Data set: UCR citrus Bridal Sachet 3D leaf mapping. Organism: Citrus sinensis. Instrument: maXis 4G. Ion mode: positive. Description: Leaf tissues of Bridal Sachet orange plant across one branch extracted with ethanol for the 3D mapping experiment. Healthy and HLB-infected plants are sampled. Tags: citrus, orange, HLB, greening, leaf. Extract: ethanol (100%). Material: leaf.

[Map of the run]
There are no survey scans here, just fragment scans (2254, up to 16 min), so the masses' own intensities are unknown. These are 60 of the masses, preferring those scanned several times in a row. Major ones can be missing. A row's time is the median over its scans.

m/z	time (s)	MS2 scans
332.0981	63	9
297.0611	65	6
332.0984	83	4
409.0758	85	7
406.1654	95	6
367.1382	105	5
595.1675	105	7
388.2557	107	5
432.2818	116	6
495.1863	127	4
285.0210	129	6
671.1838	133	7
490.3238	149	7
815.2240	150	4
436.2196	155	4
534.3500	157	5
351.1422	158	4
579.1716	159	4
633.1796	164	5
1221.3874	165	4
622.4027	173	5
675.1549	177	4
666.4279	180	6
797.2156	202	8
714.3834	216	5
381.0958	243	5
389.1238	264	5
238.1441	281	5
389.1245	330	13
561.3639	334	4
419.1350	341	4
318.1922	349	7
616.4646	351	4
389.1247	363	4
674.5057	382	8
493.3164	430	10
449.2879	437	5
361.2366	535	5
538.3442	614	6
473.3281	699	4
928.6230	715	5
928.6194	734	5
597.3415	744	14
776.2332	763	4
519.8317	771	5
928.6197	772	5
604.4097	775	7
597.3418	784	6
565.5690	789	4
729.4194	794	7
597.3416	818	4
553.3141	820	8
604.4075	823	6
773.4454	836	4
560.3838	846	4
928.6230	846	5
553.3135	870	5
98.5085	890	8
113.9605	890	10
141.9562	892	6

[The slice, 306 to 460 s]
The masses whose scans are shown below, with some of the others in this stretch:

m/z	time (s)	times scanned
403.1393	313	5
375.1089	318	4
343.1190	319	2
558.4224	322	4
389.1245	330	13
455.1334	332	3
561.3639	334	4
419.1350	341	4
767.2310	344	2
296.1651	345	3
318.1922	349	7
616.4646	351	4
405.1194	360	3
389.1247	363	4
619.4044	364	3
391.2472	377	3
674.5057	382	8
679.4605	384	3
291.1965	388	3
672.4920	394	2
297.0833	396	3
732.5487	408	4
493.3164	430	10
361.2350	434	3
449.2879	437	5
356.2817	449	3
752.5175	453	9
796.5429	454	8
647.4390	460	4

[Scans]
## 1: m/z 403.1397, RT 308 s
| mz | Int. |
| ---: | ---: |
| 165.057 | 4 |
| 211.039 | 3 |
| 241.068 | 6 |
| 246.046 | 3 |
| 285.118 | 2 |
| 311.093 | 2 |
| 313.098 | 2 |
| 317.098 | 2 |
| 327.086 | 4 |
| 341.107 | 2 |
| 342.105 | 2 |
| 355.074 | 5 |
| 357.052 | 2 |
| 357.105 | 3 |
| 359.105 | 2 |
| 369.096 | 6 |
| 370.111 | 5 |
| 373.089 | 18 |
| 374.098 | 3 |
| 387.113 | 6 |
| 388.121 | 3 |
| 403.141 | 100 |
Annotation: Likely formula C21H22O8 ([M+H]+, ion C21H23O8+). Class: Flavonoids.
Structure candidates for C21H22O8 [M+H]+, most likely first:
Hexamethylquercetagetin, COc1ccc(-c2oc3cc(OC)c(OC)c(OC)c3c(=O)c2OC)cc1OC 0.26
Nobiletin, COc1ccc(-c2cc(=O)c3c(OC)c(OC)c(OC)c(OC)c3o2)cc1OC 0.04
none of these 0.70
Fragment ions:
211.039 C13H7O3+ (loss of C8H16O5)
241.068 C11H13O6+ (loss of C10H10O2)
311.093 C18H15O5+ (loss of C3H8O3)
317.098 C17H17O6+ (loss of C4H6O2)
327.086 C18H15O6+ (loss of C3H8O2)
369.096 C20H17O7+
373.089 C19H17O8+ (loss of C2H6)
403.141 precursor

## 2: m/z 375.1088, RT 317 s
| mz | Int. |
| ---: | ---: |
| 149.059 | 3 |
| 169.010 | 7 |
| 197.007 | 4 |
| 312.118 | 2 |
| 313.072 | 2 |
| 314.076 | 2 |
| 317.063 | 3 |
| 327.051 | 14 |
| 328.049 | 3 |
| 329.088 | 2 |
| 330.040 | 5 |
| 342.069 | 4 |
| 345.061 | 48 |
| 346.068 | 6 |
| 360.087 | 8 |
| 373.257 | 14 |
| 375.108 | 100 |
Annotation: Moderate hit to skullcapflavone II, COc1cccc(O)c1-c1cc(=O)c2c(O)c(OC)c(OC)c(OC)c2o1; C19H18O8 as [M+H]+. The formula is firmer than the structure.
Fragment ions:
149.059 C9H9O2+
197.007 C8H5O6+ (loss of C11H14O2)
313.072 C17H13O6+ (loss of C2H6O2)
317.063 C16H13O7+ (loss of C3H6O)
327.051 C17H11O7+
345.061 C17H13O8+ (loss of C2H6)
375.108 precursor

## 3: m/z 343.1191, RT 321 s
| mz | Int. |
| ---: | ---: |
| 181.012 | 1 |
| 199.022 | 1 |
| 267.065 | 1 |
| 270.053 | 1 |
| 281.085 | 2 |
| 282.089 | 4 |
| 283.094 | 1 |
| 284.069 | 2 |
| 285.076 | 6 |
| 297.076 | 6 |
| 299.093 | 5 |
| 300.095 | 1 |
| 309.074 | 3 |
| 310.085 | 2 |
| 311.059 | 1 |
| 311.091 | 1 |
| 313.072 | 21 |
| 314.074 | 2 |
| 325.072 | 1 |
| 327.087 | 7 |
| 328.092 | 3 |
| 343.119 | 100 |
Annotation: C19H18O6, seen as [M+H]+. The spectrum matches Scutellarein tetramethyl ether, COc1ccc(-c2cc(=O)c3c(OC)c(OC)c(OC)cc3o2)cc1 (MSI level 2). (Phenylpropanoids and polyketides / Flavonoids).
Fragment ions:
181.012 C8H5O5+ (loss of C11H14O)
199.022 C8H7O6+ (loss of C11H12)
267.065 C16H11O4+ (loss of C3H8O2)
285.076 C16H13O5+ (loss of C3H6O)
297.076 C17H13O5+ (loss of C2H6O)
309.074 C18H13O5+
311.091 C18H15O5+ (loss of CH4O)
313.072 C17H13O6+ (loss of C2H6)
327.087 C18H15O6+ (loss of CH4)
343.119 precursor

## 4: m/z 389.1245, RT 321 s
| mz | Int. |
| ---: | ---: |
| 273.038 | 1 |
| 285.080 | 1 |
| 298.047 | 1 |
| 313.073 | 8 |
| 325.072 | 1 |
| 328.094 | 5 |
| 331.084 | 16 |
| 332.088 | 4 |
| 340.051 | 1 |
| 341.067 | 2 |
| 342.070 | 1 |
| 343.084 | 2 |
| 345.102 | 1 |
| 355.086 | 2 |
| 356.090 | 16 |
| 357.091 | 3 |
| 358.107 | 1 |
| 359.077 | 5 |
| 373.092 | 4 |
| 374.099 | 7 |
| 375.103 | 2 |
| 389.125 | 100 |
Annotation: Artemetin, COc1ccc(-c2oc3cc(OC)c(OC)c(O)c3c(=O)c2OC)cc1OC or a close isomer (C20H20O8, [M+H]+). Class: Flavonoids.
Structure candidates for C20H20O8 [M+H]+, most likely first:
Artemetin, COc1ccc(-c2oc3cc(OC)c(OC)c(O)c3c(=O)c2OC)cc1OC 0.22
none of these 0.78
Fragment ions:
273.038 C14H9O6+ (loss of C6H12O2)
325.072 C18H13O6+
341.067 C18H13O7+
359.077 C18H15O8+ (loss of C2H6)
373.092 C19H17O8+ (loss of CH4)
389.125 precursor

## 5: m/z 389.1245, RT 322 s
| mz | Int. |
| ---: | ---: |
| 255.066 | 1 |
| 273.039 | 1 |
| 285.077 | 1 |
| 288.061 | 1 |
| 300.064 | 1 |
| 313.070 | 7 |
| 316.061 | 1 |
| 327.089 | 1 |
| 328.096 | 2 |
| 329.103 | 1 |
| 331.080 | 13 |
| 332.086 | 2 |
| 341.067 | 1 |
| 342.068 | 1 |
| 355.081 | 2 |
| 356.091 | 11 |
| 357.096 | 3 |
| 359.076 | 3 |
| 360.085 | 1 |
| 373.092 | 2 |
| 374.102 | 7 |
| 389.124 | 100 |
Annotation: Tentative: Artemetin (C20H20O8, [M+H]+), c1(OC)c(OC)cc2oc(-c3ccc(OC)c(OC)c3)c(OC)c(=O)c2c1O, or a close isomer. Class: Phenylpropanoids and polyketides > Flavonoids.
Fragment ions:
285.077 C16H13O5+ (loss of C4H8O3)
313.070 C17H13O6+ (loss of C3H8O2)
331.080 C17H15O7+ (loss of C3H6O)
341.067 C18H13O7+
355.081 C19H15O7+
359.076 C18H15O8+ (loss of C2H6)
373.092 C19H17O8+ (loss of CH4)
389.124 precursor

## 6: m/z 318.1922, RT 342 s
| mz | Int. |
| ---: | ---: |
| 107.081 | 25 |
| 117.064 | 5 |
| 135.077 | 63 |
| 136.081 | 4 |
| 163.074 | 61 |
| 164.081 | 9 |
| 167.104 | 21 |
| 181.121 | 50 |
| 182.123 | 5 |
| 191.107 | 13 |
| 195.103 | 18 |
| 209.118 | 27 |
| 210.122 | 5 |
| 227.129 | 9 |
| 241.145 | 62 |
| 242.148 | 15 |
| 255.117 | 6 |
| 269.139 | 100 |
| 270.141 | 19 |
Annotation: Likely formula C15H24O6 ([M+NH4]+, ion C15H28NO6+).
Fragment ions:
163.074 C10H11O2+
181.121 C11H17O2+ (loss of C4H11NO4)
191.107 C12H15O2+
209.118 C12H17O3+
241.145 C13H21O4+ (loss of C2H7NO2)
269.139 C14H21O5+

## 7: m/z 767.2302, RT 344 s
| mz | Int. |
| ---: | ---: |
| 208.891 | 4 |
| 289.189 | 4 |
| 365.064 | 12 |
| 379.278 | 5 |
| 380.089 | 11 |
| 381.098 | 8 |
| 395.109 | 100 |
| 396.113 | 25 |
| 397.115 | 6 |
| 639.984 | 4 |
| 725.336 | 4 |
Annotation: Ion formula C40H40NaO14+; adduct and structure open. Class: Flavonoids.

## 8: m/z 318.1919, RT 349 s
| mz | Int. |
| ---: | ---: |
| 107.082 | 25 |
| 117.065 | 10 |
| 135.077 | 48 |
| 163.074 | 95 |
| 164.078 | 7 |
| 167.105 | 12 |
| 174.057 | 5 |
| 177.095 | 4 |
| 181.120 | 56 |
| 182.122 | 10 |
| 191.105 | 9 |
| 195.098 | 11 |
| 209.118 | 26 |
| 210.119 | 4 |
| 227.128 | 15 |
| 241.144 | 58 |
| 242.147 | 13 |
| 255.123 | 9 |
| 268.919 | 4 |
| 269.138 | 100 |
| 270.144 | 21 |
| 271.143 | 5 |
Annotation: Likely formula C15H24O6 ([M+NH4]+, ion C15H28NO6+).
Fragment ions:
163.074 C10H11O2+
167.105 C10H15O2+ (loss of C5H13NO4)
181.120 C11H17O2+ (loss of C4H11NO4)
191.105 C12H15O2+
209.118 C12H17O3+
227.128 C12H19O4+ (loss of C3H9NO2)
241.144 C13H21O4+ (loss of C2H7NO2)
255.123 C13H19O5+
269.138 C14H21O5+

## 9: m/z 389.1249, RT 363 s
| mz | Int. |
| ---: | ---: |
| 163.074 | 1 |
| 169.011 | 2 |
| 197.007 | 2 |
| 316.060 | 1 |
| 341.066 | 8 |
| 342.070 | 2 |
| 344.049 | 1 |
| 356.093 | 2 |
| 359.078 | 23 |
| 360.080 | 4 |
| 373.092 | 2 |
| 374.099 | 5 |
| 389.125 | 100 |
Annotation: [M+H]+, C20H20O8, COc1ccc(-c2cc(=O)c3c(O)c(OC)c(OC)c(OC)c3o2)cc1OC, 5-Demethylnobiletin [level 2]. (Flavonoids).
Fragment ions:
163.074 C10H11O2+
197.007 C8H5O6+ (loss of C12H16O2)
341.066 C18H13O7+
359.078 C18H15O8+ (loss of C2H6)
373.092 C19H17O8+ (loss of CH4)
389.125 precursor

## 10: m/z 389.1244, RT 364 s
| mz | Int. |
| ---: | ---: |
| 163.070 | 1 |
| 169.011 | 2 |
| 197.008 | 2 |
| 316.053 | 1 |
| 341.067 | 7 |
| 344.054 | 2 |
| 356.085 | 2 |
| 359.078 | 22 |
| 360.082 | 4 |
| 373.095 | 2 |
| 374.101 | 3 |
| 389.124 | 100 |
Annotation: Formula C20H20O8, ion [M+H]+. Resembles 5-Demethylnobiletin (COc1ccc(-c2cc(=O)c3c(O)c(OC)c(OC)c(OC)c3o2)cc1OC) but not peak for peak; possibly an isomer. (Phenylpropanoids and polyketides > Flavonoids).
Fragment ions:
197.008 C8H5O6+ (loss of C12H16O2)
341.067 C18H13O7+
359.078 C18H15O8+ (loss of C2H6)
389.124 precursor

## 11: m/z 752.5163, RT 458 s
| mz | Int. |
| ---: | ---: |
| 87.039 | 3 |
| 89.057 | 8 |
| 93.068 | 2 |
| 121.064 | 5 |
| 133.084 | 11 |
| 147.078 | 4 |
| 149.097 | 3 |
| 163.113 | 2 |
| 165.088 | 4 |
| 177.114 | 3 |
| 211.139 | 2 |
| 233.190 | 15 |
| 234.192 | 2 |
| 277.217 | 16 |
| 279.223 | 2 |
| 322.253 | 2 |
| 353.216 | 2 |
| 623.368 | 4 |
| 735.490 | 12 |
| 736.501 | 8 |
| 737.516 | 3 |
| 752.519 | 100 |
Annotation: Ion formula C38H74NO13+; adduct and structure open.
Fragment ions:
121.064 C8H9O+
149.097 C10H13O+
163.113 C11H15O+
233.190 C16H25O+
277.217 C18H29O2+
322.253 C23H32N+
353.216 C16H33O8+
735.490 C38H71O13+ (loss of NH3)
752.519 precursor

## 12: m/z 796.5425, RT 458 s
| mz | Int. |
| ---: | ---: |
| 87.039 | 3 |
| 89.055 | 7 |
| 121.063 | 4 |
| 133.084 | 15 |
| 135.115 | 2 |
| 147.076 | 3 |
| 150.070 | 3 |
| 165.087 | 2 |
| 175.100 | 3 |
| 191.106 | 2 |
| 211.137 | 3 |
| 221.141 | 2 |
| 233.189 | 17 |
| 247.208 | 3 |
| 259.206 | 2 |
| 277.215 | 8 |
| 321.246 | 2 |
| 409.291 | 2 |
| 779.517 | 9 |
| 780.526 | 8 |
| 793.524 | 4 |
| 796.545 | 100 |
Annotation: Ion formula C40H78NO14+; adduct and structure open.
Fragment ions:
135.115 C10H15+
191.106 C12H15O2+
233.189 C16H25O+
259.206 C18H27O+
277.215 C18H29O2+
779.517 C40H75O14+ (loss of NH3)
796.545 precursor

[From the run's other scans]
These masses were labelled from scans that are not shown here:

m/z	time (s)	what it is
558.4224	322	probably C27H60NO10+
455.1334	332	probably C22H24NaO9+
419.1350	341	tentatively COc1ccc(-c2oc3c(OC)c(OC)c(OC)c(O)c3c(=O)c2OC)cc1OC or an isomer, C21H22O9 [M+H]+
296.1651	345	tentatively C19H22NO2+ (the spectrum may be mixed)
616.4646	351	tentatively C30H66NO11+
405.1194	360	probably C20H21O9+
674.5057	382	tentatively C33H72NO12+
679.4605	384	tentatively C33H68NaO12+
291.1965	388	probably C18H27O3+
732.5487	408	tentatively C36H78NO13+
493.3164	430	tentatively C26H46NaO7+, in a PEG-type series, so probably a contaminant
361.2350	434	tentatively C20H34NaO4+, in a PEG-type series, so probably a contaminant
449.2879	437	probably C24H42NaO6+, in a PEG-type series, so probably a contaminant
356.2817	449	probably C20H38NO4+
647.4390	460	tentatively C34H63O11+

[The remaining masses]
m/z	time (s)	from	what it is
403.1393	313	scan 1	probably C21H22O8 [M+H]+
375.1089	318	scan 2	tentatively skullcapflavone II or an isomer, C19H18O8 [M+H]+
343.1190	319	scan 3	putatively Scutellarein tetramethyl ether, C19H18O6 [M+H]+
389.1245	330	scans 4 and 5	Artemetin or an isomer, C20H20O8 [M+H]+
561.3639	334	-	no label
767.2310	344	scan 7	C40H40NaO14+
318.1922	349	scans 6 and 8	probably C15H24O6 [M+NH4]+
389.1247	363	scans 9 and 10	putatively 5-Demethylnobiletin, C20H20O8 [M+H]+
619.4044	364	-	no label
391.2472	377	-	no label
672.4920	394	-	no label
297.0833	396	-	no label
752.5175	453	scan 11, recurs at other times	C38H74NO13+ (perhaps background, or a peak's tail)
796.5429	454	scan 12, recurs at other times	C40H78NO14+ (perhaps background, or a peak's tail)